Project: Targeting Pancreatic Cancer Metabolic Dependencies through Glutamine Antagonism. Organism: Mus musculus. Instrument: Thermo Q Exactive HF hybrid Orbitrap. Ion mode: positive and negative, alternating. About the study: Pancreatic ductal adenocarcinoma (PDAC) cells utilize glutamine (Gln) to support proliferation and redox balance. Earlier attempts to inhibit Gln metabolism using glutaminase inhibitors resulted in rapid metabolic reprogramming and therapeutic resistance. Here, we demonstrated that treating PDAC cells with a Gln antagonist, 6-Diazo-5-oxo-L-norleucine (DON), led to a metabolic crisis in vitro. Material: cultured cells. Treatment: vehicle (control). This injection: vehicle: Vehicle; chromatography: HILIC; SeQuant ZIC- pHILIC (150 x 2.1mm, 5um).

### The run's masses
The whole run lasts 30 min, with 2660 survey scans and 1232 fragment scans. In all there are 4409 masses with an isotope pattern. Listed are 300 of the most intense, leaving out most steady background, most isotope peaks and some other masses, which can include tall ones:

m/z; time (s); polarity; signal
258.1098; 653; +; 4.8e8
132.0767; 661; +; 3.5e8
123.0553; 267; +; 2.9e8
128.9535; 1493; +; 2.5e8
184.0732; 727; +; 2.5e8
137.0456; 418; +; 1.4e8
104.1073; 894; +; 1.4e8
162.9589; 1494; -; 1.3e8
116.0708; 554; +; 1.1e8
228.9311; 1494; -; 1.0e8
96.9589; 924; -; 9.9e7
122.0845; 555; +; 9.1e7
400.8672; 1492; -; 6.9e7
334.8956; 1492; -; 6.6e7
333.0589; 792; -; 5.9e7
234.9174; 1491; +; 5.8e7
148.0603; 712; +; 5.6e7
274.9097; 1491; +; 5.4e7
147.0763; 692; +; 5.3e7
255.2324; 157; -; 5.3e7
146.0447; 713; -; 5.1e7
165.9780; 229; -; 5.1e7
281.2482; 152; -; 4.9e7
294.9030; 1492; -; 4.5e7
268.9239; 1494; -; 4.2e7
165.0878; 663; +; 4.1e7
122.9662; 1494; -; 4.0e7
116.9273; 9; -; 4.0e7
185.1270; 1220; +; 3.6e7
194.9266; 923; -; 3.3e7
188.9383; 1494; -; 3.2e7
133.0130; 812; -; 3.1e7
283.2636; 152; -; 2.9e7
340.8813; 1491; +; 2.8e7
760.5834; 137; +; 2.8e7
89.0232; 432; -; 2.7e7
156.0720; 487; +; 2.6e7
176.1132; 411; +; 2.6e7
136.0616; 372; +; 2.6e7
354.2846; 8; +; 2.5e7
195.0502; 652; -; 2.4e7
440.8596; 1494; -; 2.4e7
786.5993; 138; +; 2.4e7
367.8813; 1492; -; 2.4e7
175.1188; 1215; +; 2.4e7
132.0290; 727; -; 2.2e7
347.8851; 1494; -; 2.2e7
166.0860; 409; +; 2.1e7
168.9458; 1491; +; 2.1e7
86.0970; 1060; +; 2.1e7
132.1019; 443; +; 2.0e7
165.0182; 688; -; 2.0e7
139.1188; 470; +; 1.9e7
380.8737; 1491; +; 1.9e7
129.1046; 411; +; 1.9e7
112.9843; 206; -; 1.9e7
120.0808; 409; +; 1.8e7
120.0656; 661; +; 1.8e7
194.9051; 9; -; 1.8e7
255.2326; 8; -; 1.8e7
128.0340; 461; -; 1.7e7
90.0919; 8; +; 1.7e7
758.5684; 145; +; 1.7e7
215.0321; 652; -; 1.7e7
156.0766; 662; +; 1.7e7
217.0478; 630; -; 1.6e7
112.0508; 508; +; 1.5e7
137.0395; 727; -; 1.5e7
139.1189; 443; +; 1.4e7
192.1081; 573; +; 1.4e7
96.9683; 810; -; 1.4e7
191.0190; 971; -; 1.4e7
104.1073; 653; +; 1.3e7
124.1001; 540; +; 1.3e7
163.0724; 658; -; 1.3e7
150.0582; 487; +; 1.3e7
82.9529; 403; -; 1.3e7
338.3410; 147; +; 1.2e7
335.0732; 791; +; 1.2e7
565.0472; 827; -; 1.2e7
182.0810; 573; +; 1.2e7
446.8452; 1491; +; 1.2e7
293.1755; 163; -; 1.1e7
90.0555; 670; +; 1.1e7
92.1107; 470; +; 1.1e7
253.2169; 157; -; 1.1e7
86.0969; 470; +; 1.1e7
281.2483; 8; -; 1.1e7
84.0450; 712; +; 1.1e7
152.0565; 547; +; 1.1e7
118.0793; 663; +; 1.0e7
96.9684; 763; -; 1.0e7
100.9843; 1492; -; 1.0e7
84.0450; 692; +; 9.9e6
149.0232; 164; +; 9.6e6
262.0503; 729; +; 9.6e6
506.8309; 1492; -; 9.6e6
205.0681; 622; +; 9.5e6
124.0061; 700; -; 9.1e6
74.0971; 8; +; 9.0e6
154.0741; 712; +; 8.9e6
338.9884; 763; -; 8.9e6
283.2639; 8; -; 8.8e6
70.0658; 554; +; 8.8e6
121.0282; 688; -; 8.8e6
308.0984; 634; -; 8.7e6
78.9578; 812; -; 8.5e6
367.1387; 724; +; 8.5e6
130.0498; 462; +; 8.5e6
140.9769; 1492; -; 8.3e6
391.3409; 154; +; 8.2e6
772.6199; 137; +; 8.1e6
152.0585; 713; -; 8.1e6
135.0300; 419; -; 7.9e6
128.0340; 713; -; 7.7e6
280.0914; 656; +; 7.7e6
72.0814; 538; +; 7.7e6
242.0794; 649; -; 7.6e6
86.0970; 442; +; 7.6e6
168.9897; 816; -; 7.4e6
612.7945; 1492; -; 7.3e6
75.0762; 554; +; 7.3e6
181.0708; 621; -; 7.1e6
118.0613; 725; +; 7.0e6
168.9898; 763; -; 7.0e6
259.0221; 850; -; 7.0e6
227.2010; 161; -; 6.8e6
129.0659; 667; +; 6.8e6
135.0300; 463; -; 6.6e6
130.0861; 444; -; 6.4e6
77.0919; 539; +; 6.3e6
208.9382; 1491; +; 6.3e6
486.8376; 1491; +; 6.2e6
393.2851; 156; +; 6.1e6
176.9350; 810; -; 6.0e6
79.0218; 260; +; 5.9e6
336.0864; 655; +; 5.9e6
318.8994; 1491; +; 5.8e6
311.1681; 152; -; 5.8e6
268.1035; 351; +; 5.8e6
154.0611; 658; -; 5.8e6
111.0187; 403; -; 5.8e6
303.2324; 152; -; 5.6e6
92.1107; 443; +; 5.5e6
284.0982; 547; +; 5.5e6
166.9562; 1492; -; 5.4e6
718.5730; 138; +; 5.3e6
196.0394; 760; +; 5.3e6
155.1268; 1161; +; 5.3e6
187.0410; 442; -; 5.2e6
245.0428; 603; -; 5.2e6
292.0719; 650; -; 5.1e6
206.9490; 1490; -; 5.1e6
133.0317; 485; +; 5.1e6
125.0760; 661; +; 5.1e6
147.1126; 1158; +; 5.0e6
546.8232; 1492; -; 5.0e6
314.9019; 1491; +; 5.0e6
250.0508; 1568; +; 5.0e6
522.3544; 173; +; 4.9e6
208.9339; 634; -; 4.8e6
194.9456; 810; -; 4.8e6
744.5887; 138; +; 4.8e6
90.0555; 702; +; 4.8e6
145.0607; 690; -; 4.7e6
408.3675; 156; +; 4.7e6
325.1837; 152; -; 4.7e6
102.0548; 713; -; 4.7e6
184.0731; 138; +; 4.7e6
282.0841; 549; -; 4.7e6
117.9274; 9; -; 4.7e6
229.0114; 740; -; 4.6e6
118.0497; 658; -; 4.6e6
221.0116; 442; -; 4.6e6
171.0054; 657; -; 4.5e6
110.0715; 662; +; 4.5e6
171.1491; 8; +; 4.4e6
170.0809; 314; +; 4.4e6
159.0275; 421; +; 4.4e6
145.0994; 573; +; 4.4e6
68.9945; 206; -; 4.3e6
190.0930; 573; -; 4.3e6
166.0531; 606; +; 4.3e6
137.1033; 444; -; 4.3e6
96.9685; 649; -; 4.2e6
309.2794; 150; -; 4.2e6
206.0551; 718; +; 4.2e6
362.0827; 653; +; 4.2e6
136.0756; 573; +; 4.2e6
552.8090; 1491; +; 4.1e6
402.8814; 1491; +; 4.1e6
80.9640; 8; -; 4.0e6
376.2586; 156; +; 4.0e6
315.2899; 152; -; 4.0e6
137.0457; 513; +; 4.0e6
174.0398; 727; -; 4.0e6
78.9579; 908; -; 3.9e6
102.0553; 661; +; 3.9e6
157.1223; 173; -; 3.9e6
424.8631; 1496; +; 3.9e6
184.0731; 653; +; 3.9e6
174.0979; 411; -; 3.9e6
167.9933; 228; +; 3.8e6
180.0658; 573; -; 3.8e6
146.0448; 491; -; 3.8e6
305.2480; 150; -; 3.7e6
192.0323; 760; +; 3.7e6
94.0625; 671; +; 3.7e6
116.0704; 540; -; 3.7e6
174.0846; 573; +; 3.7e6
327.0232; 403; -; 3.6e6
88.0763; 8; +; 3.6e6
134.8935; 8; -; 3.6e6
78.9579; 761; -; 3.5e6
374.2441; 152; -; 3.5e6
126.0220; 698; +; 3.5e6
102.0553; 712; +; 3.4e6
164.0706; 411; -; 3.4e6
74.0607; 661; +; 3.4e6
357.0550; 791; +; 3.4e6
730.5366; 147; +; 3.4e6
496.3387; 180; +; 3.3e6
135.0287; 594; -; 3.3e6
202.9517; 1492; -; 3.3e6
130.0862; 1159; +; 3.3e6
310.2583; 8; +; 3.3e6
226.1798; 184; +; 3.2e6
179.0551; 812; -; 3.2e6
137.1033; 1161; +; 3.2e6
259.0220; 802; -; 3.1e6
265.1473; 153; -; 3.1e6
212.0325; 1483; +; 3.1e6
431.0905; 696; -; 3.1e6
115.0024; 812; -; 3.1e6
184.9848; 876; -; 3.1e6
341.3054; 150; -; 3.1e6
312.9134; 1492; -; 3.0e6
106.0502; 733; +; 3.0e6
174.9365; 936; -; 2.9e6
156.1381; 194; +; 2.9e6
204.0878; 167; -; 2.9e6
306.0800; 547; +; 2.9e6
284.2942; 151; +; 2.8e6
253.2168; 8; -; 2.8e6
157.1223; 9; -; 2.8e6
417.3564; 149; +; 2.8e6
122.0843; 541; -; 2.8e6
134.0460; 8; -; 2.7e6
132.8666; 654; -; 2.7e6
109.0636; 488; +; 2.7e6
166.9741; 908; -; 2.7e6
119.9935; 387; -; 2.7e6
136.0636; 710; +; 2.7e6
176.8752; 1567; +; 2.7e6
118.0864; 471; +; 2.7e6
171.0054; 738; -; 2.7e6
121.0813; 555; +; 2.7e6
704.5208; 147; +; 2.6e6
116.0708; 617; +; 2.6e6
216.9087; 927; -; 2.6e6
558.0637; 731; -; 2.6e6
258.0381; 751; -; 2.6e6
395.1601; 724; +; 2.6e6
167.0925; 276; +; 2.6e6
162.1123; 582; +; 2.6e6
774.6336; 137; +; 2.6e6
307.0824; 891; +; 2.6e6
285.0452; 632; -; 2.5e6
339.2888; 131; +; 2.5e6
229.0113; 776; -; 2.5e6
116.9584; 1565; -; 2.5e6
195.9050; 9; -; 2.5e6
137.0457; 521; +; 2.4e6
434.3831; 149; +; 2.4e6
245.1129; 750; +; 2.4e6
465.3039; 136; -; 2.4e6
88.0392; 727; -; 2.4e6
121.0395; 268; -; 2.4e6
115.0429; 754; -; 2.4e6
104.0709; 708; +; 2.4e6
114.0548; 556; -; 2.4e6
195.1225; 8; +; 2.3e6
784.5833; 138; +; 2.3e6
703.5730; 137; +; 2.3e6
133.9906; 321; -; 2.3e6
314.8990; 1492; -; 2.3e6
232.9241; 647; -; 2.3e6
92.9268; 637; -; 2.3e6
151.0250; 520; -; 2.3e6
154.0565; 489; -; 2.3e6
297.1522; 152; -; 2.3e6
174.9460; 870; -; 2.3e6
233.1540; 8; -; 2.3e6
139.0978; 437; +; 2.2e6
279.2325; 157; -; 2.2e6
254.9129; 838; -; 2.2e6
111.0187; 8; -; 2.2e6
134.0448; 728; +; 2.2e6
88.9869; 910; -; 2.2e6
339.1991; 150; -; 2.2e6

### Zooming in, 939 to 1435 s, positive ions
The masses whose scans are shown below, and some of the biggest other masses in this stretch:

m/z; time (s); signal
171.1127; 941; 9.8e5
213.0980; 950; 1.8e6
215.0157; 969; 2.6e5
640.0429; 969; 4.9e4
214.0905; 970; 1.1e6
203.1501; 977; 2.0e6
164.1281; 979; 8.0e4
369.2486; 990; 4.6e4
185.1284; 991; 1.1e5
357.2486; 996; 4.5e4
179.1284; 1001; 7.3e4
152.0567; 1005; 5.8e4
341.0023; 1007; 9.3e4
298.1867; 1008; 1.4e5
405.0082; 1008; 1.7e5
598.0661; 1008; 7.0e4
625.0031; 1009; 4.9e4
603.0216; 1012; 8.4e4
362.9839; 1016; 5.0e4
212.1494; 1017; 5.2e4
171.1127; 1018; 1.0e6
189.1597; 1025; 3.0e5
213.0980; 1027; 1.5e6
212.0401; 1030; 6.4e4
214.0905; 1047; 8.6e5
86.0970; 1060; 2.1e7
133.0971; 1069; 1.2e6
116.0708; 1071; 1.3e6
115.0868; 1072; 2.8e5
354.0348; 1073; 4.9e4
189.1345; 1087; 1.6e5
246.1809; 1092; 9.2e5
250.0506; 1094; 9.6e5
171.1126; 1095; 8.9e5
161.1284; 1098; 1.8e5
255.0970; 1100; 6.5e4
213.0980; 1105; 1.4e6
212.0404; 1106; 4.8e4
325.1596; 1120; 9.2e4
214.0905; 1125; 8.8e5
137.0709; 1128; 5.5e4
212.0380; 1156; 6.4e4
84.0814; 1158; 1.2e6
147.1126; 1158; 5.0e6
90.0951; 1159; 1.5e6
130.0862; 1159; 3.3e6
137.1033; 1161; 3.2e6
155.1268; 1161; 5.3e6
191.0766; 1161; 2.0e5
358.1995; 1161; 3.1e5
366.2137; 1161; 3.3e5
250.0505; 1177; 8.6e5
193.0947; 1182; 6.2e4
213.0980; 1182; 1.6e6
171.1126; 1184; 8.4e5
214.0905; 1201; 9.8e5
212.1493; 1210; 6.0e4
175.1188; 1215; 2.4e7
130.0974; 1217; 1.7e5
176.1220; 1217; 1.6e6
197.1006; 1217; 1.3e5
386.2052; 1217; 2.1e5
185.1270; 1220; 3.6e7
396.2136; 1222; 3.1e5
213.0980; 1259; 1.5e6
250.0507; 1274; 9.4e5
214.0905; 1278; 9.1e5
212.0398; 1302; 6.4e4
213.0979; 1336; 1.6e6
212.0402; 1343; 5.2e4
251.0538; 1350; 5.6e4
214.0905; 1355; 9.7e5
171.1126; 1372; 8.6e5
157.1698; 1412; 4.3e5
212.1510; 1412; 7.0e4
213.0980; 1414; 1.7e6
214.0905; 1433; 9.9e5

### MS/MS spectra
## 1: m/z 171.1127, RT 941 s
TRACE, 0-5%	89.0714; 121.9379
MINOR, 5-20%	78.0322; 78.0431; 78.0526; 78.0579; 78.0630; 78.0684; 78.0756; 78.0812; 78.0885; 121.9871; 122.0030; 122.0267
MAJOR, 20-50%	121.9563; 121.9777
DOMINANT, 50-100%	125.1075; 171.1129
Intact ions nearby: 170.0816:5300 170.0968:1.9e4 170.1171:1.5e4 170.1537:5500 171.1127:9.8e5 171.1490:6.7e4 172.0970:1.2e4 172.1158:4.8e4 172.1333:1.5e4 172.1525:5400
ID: Likely formula C8H14N2O2 ([M+H]+, ion C8H15N2O2+).

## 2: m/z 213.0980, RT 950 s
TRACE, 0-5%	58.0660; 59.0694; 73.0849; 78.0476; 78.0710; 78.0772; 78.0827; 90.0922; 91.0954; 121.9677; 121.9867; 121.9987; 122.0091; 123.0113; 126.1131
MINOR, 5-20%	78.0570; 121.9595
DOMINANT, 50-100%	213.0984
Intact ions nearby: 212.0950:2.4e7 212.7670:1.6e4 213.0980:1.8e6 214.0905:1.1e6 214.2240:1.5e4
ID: Composition C7H18NO4S+; not identified further. What was isolated is the M+1 isotope of that ion.

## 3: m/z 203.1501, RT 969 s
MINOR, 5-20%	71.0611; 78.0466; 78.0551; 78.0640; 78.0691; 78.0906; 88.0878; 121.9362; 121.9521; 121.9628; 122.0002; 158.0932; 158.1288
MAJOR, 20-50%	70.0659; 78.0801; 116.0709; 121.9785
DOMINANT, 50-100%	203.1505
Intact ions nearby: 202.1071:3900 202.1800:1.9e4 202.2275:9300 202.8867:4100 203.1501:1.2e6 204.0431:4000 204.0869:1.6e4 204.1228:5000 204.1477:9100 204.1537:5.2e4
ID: [M+H]+ of C8H18N4O2; a weak lead is N,N-dimethylarginine, [H]N=C(NCCCC(N)C(=O)O)N(C)C or something close to it. Class: Carboxylic acids and derivatives.
Annotated peaks:
  m/z 203.1505 precursor
  m/z 158.1288 C7H16N3O+ (CH3NO lost)
  m/z 158.0932 C6H12N3O2+ (C2H7N lost)
  m/z 116.0709 C5H10NO2+ (C3H9N3 lost)
  m/z 88.0878 C3H10N3+ (C5H9NO2 lost)
  m/z 78.0551 C2H8NO2+ (C6H11N3 lost)
  m/z 78.0466 C6H6+•
  m/z 71.0611 C3H7N2+ (C5H12N2O2 lost)
  m/z 70.0659 C4H8N+ (C4H11N3O2 lost)
Ranked candidates for C8H18N4O2 [M+H]+:
  N,N-dimethylarginine, [H]N=C(NCCCC(N)C(=O)O)N(C)C 0.34
  Symmetric dimethylarginine, CN=C(NC)NCCCC(N)C(=O)O 0.10
  none of these 0.56

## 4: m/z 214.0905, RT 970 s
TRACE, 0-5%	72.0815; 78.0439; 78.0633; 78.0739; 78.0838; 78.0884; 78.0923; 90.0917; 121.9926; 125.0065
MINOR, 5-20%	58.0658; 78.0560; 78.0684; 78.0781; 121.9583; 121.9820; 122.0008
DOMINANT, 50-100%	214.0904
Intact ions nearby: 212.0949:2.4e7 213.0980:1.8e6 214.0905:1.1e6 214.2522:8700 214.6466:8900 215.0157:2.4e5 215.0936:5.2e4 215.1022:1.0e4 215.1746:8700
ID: Small ions: 90.0917 C4H12NO+, 72.0815 C4H10N+, 58.0658 C3H8N+. No confident formula. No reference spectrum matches.

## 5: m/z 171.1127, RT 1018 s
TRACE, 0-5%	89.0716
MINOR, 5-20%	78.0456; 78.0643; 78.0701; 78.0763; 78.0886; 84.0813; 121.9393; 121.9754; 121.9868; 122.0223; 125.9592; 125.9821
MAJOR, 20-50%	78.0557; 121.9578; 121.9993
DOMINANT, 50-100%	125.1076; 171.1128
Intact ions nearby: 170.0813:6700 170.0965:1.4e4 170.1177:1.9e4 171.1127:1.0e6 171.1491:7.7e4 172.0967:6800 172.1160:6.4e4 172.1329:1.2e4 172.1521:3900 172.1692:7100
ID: Likely formula C8H14N2O2 ([M+H]+, ion C8H15N2O2+).

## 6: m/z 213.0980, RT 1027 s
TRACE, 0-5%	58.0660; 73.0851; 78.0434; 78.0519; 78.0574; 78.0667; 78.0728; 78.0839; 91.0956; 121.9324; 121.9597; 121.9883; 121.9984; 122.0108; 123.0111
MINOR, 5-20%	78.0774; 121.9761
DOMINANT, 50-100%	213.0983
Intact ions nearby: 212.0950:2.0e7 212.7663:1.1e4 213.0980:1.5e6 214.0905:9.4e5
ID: Composition C7H18NO4S+; not identified further. What was isolated is the M+1 isotope of that ion.

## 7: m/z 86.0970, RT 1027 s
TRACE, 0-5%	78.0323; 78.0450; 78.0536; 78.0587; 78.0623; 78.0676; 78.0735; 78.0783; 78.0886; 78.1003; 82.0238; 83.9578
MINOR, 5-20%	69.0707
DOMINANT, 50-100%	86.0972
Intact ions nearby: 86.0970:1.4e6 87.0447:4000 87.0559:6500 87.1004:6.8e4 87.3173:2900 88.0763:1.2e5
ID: Tentative composition C5H12N+.

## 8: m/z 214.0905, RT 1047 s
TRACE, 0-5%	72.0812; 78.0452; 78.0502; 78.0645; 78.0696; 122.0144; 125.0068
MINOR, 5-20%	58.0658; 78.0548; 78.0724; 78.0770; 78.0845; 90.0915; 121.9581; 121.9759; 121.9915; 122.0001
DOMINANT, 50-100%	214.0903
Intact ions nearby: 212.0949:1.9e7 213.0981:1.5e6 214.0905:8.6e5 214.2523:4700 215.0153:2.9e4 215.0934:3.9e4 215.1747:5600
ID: Small ions: 90.0915 C4H12NO+, 78.0548 C2H8NO2+, 72.0812 C4H10N+, 58.0658 C3H8N+. No confident formula. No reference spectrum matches.

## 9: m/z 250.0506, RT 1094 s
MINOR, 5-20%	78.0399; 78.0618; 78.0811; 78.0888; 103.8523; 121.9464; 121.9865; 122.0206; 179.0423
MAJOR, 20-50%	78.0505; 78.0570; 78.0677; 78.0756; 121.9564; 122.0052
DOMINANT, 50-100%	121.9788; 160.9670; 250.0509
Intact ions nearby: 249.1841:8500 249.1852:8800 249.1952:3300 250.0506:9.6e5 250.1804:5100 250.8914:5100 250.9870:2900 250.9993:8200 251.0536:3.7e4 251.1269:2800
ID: Tentative composition C7H17KNO4S+. Another ion of the same compound would help confirm this.

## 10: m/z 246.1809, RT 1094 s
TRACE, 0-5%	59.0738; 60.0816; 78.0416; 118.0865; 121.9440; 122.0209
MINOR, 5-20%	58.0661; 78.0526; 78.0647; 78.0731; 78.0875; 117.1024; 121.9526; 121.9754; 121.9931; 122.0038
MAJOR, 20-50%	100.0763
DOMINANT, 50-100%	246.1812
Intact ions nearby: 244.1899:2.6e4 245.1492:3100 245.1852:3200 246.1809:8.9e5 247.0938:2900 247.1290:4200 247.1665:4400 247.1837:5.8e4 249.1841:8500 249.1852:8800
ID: Tentative composition C11H24N3O3+. The call may need more than this one scan.

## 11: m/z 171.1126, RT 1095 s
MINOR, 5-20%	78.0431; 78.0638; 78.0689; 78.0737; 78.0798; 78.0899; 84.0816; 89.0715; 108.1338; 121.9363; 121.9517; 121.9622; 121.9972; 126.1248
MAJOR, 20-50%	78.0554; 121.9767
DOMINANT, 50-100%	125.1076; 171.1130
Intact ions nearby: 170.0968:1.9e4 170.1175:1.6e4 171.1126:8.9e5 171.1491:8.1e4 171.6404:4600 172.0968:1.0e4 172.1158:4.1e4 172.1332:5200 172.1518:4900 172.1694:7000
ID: Likely formula C8H14N2O2 ([M+H]+, ion C8H15N2O2+).

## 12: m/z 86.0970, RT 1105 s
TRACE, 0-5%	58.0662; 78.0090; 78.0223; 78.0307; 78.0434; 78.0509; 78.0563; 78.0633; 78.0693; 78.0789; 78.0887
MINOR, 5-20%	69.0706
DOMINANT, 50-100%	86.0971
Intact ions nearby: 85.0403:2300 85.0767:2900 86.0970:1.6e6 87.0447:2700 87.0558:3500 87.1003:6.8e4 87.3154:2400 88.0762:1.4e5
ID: Tentative composition C5H12N+.

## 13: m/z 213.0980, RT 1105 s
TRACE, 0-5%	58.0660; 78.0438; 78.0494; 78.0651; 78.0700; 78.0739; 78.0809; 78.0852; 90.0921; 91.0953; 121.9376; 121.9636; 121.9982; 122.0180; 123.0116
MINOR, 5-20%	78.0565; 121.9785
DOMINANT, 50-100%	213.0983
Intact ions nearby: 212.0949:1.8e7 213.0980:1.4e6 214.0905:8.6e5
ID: Composition C7H18NO4S+; not identified further. What was isolated is the M+1 isotope of that ion.

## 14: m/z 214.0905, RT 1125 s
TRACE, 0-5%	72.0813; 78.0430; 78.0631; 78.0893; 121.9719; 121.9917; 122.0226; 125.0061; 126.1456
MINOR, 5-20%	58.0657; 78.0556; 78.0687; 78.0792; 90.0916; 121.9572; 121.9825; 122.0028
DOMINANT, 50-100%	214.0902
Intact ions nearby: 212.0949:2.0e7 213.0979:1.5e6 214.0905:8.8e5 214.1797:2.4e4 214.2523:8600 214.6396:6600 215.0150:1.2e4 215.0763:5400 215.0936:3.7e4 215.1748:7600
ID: Small ions: 90.0916 C4H12NO+, 78.0556 C2H8NO2+, 72.0813 C4H10N+, 58.0657 C3H8N+. No confident formula. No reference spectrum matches.

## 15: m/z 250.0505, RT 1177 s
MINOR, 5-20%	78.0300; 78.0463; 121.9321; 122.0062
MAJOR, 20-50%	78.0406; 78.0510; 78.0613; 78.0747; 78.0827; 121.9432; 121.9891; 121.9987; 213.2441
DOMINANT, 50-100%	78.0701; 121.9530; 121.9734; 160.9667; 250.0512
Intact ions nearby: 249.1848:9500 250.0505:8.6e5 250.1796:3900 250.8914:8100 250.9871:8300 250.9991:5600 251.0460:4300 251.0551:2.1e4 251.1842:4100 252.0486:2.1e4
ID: Tentative composition C7H17KNO4S+. Another ion of the same compound would help confirm this.

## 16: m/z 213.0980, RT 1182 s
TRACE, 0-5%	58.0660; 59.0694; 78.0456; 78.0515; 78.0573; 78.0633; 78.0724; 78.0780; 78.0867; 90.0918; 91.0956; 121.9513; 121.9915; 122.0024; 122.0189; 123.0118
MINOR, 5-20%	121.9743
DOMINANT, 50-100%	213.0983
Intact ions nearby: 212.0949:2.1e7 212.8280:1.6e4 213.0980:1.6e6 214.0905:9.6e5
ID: Composition C7H18NO4S+; not identified further. What was isolated is the M+1 isotope of that ion.

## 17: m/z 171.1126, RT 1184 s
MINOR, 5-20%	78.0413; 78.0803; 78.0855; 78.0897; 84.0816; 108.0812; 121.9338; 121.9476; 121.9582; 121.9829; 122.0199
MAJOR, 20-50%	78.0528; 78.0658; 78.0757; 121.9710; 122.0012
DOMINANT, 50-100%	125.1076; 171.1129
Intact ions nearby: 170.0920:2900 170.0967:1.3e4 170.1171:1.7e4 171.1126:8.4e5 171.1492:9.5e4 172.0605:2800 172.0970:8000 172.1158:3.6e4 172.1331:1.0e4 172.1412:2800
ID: Composition C8H15N2O2+; not identified further. This scan alone may not settle the call.

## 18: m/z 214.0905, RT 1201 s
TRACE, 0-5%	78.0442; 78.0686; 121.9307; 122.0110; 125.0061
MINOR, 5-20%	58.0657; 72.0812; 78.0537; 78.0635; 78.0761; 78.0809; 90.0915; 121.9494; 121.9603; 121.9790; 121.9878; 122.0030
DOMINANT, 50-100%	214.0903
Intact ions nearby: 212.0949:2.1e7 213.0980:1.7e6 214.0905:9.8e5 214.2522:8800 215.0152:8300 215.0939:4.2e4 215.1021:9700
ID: Small ions: 90.0915 C4H12NO+, 72.0812 C4H10N+, 58.0657 C3H8N+. No confident formula. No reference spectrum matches.

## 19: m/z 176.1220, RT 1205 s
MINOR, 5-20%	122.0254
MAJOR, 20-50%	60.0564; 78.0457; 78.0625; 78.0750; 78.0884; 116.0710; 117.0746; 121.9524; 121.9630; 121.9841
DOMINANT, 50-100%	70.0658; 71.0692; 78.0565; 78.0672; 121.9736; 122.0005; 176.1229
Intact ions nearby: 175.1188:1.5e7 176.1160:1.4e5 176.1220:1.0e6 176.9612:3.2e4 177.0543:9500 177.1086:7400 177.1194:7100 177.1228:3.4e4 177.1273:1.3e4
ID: Small ions: 70.0658 C4H8N+. No confident formula. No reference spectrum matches.

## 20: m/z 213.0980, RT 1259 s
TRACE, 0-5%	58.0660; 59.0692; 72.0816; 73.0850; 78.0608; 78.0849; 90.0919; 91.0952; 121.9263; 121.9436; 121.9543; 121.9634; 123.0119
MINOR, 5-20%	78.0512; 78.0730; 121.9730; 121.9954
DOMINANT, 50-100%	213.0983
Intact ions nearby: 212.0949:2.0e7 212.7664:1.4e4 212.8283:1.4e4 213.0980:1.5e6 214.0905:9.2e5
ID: Composition C7H18NO4S+; not identified further. What was isolated is the M+1 isotope of that ion.

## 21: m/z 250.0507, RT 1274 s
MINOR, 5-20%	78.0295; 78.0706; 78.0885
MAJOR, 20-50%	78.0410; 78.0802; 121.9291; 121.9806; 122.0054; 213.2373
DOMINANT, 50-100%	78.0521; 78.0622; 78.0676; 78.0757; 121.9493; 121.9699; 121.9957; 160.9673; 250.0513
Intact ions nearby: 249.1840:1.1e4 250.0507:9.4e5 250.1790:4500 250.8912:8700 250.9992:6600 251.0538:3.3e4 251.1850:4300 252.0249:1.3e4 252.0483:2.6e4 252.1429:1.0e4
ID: Likely inorganic or metal-containing ion. This scan alone may not settle the call.

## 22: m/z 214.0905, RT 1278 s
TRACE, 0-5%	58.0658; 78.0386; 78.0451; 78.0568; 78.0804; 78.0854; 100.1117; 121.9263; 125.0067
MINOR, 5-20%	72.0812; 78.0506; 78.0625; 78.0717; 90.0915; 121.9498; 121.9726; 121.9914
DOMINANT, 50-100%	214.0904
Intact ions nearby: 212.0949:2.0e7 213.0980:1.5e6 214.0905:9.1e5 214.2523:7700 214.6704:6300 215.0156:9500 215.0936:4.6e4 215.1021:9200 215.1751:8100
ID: Small ions: 90.0915 C4H12NO+, 72.0812 C4H10N+, 58.0658 C3H8N+. No confident formula. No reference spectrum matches.

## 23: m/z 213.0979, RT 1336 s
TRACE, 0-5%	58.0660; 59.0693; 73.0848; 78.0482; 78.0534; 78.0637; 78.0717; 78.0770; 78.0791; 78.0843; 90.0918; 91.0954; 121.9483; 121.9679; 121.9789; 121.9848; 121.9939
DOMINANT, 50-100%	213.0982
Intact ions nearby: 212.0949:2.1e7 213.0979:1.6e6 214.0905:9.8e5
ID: Composition C7H18NO4S+; not identified further. What was isolated is the M+1 isotope of that ion.

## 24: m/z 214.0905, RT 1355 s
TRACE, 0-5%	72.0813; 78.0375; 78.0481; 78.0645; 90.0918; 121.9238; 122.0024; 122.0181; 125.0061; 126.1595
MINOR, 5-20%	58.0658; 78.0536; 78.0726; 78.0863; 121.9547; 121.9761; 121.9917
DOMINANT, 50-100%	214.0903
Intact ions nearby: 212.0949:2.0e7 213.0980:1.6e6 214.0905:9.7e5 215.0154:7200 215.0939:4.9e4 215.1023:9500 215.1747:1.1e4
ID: Small ions: 90.0918 C4H12NO+, 72.0813 C4H10N+, 58.0658 C3H8N+. No confident formula. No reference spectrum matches.

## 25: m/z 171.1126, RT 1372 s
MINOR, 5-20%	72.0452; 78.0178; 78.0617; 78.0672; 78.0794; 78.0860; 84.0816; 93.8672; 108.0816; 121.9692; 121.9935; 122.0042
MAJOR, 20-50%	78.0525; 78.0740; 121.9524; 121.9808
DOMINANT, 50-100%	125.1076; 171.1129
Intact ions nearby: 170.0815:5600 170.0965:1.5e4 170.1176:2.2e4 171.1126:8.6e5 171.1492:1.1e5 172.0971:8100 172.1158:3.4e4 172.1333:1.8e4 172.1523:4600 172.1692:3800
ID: Likely formula C8H14N2O2 ([M+H]+, ion C8H15N2O2+).

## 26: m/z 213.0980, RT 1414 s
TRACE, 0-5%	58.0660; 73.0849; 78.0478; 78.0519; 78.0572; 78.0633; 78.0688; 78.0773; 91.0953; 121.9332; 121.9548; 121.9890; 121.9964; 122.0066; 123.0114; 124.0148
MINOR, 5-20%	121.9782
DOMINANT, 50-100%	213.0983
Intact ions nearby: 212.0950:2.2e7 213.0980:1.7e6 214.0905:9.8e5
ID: Composition C7H18NO4S+; not identified further. What was isolated is the M+1 isotope of that ion.

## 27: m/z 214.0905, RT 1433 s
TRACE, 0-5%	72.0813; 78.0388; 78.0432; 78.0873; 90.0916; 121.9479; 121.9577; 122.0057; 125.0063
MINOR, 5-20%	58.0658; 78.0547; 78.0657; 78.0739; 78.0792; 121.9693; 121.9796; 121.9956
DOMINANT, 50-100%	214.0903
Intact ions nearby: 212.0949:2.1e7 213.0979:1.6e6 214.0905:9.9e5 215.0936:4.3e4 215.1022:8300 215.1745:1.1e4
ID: Small ions: 90.0916 C4H12NO+, 72.0813 C4H10N+, 58.0658 C3H8N+. No confident formula. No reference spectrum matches.

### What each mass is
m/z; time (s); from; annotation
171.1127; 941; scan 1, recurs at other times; probably C8H14N2O2 [M+H]+ (perhaps background, or a peak's tail)
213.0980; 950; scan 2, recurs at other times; perhaps an isotope peak of C7H18NO4S+ (perhaps background, or a peak's tail)
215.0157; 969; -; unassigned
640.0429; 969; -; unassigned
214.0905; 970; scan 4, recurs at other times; unassigned (perhaps background, or a peak's tail)
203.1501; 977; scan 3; tentatively N,N-dimethylarginine or an isomer, C8H18N4O2 [M+H]+
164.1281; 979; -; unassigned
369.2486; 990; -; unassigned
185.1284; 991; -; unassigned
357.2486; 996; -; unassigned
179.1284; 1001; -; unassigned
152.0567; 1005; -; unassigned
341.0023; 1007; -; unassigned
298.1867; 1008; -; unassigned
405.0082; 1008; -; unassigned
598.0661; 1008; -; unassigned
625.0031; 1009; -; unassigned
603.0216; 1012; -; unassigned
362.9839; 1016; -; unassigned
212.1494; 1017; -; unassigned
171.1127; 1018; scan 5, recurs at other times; probably C8H14N2O2 [M+H]+ (perhaps background, or a peak's tail)
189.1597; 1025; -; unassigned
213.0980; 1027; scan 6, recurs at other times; perhaps an isotope peak of C7H18NO4S+ (perhaps background, or a peak's tail)
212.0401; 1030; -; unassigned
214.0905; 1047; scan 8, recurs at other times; unassigned (perhaps background, or a peak's tail)
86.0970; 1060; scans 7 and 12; tentatively C5H12N+
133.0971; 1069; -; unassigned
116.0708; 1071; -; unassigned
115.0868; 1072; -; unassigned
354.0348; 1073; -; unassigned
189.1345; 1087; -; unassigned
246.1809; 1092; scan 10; tentatively C11H24N3O3+
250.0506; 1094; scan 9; tentatively C7H17KNO4S+
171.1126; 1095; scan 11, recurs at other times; probably C8H14N2O2 [M+H]+ (perhaps background, or a peak's tail)
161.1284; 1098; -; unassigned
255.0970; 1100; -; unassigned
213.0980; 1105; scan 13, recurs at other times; perhaps an isotope peak of C7H18NO4S+ (perhaps background, or a peak's tail)
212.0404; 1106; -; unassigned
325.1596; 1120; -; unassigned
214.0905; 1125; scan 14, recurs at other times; unassigned (perhaps background, or a peak's tail)
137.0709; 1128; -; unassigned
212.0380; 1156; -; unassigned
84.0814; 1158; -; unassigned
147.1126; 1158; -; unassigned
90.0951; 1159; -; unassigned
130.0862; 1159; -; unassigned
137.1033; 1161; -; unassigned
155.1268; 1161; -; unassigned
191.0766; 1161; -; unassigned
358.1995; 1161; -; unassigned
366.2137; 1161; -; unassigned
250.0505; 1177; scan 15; tentatively C7H17KNO4S+
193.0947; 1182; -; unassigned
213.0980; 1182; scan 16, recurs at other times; perhaps an isotope peak of C7H18NO4S+ (perhaps background, or a peak's tail)
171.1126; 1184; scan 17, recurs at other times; probably C8H15N2O2+ (perhaps background, or a peak's tail)
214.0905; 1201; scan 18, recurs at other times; unassigned (perhaps background, or a peak's tail)
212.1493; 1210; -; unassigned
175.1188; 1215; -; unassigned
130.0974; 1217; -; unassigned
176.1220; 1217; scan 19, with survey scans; probably an isotope peak of 175.1188
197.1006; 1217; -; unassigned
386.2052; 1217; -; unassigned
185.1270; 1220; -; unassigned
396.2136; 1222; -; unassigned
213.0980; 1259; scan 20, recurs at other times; perhaps an isotope peak of C7H18NO4S+ (perhaps background, or a peak's tail)
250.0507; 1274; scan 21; probably an inorganic or metal-containing ion
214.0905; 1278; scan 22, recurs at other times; unassigned (perhaps background, or a peak's tail)
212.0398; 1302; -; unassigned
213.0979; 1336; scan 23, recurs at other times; perhaps an isotope peak of C7H18NO4S+ (perhaps background, or a peak's tail)
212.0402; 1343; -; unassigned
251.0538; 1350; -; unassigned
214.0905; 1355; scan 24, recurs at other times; unassigned (perhaps background, or a peak's tail)
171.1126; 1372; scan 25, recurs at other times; probably C8H14N2O2 [M+H]+ (perhaps background, or a peak's tail)
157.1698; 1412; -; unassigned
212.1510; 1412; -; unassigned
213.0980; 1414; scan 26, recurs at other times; perhaps an isotope peak of C7H18NO4S+ (perhaps background, or a peak's tail)
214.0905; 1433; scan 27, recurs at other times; unassigned (perhaps background, or a peak's tail)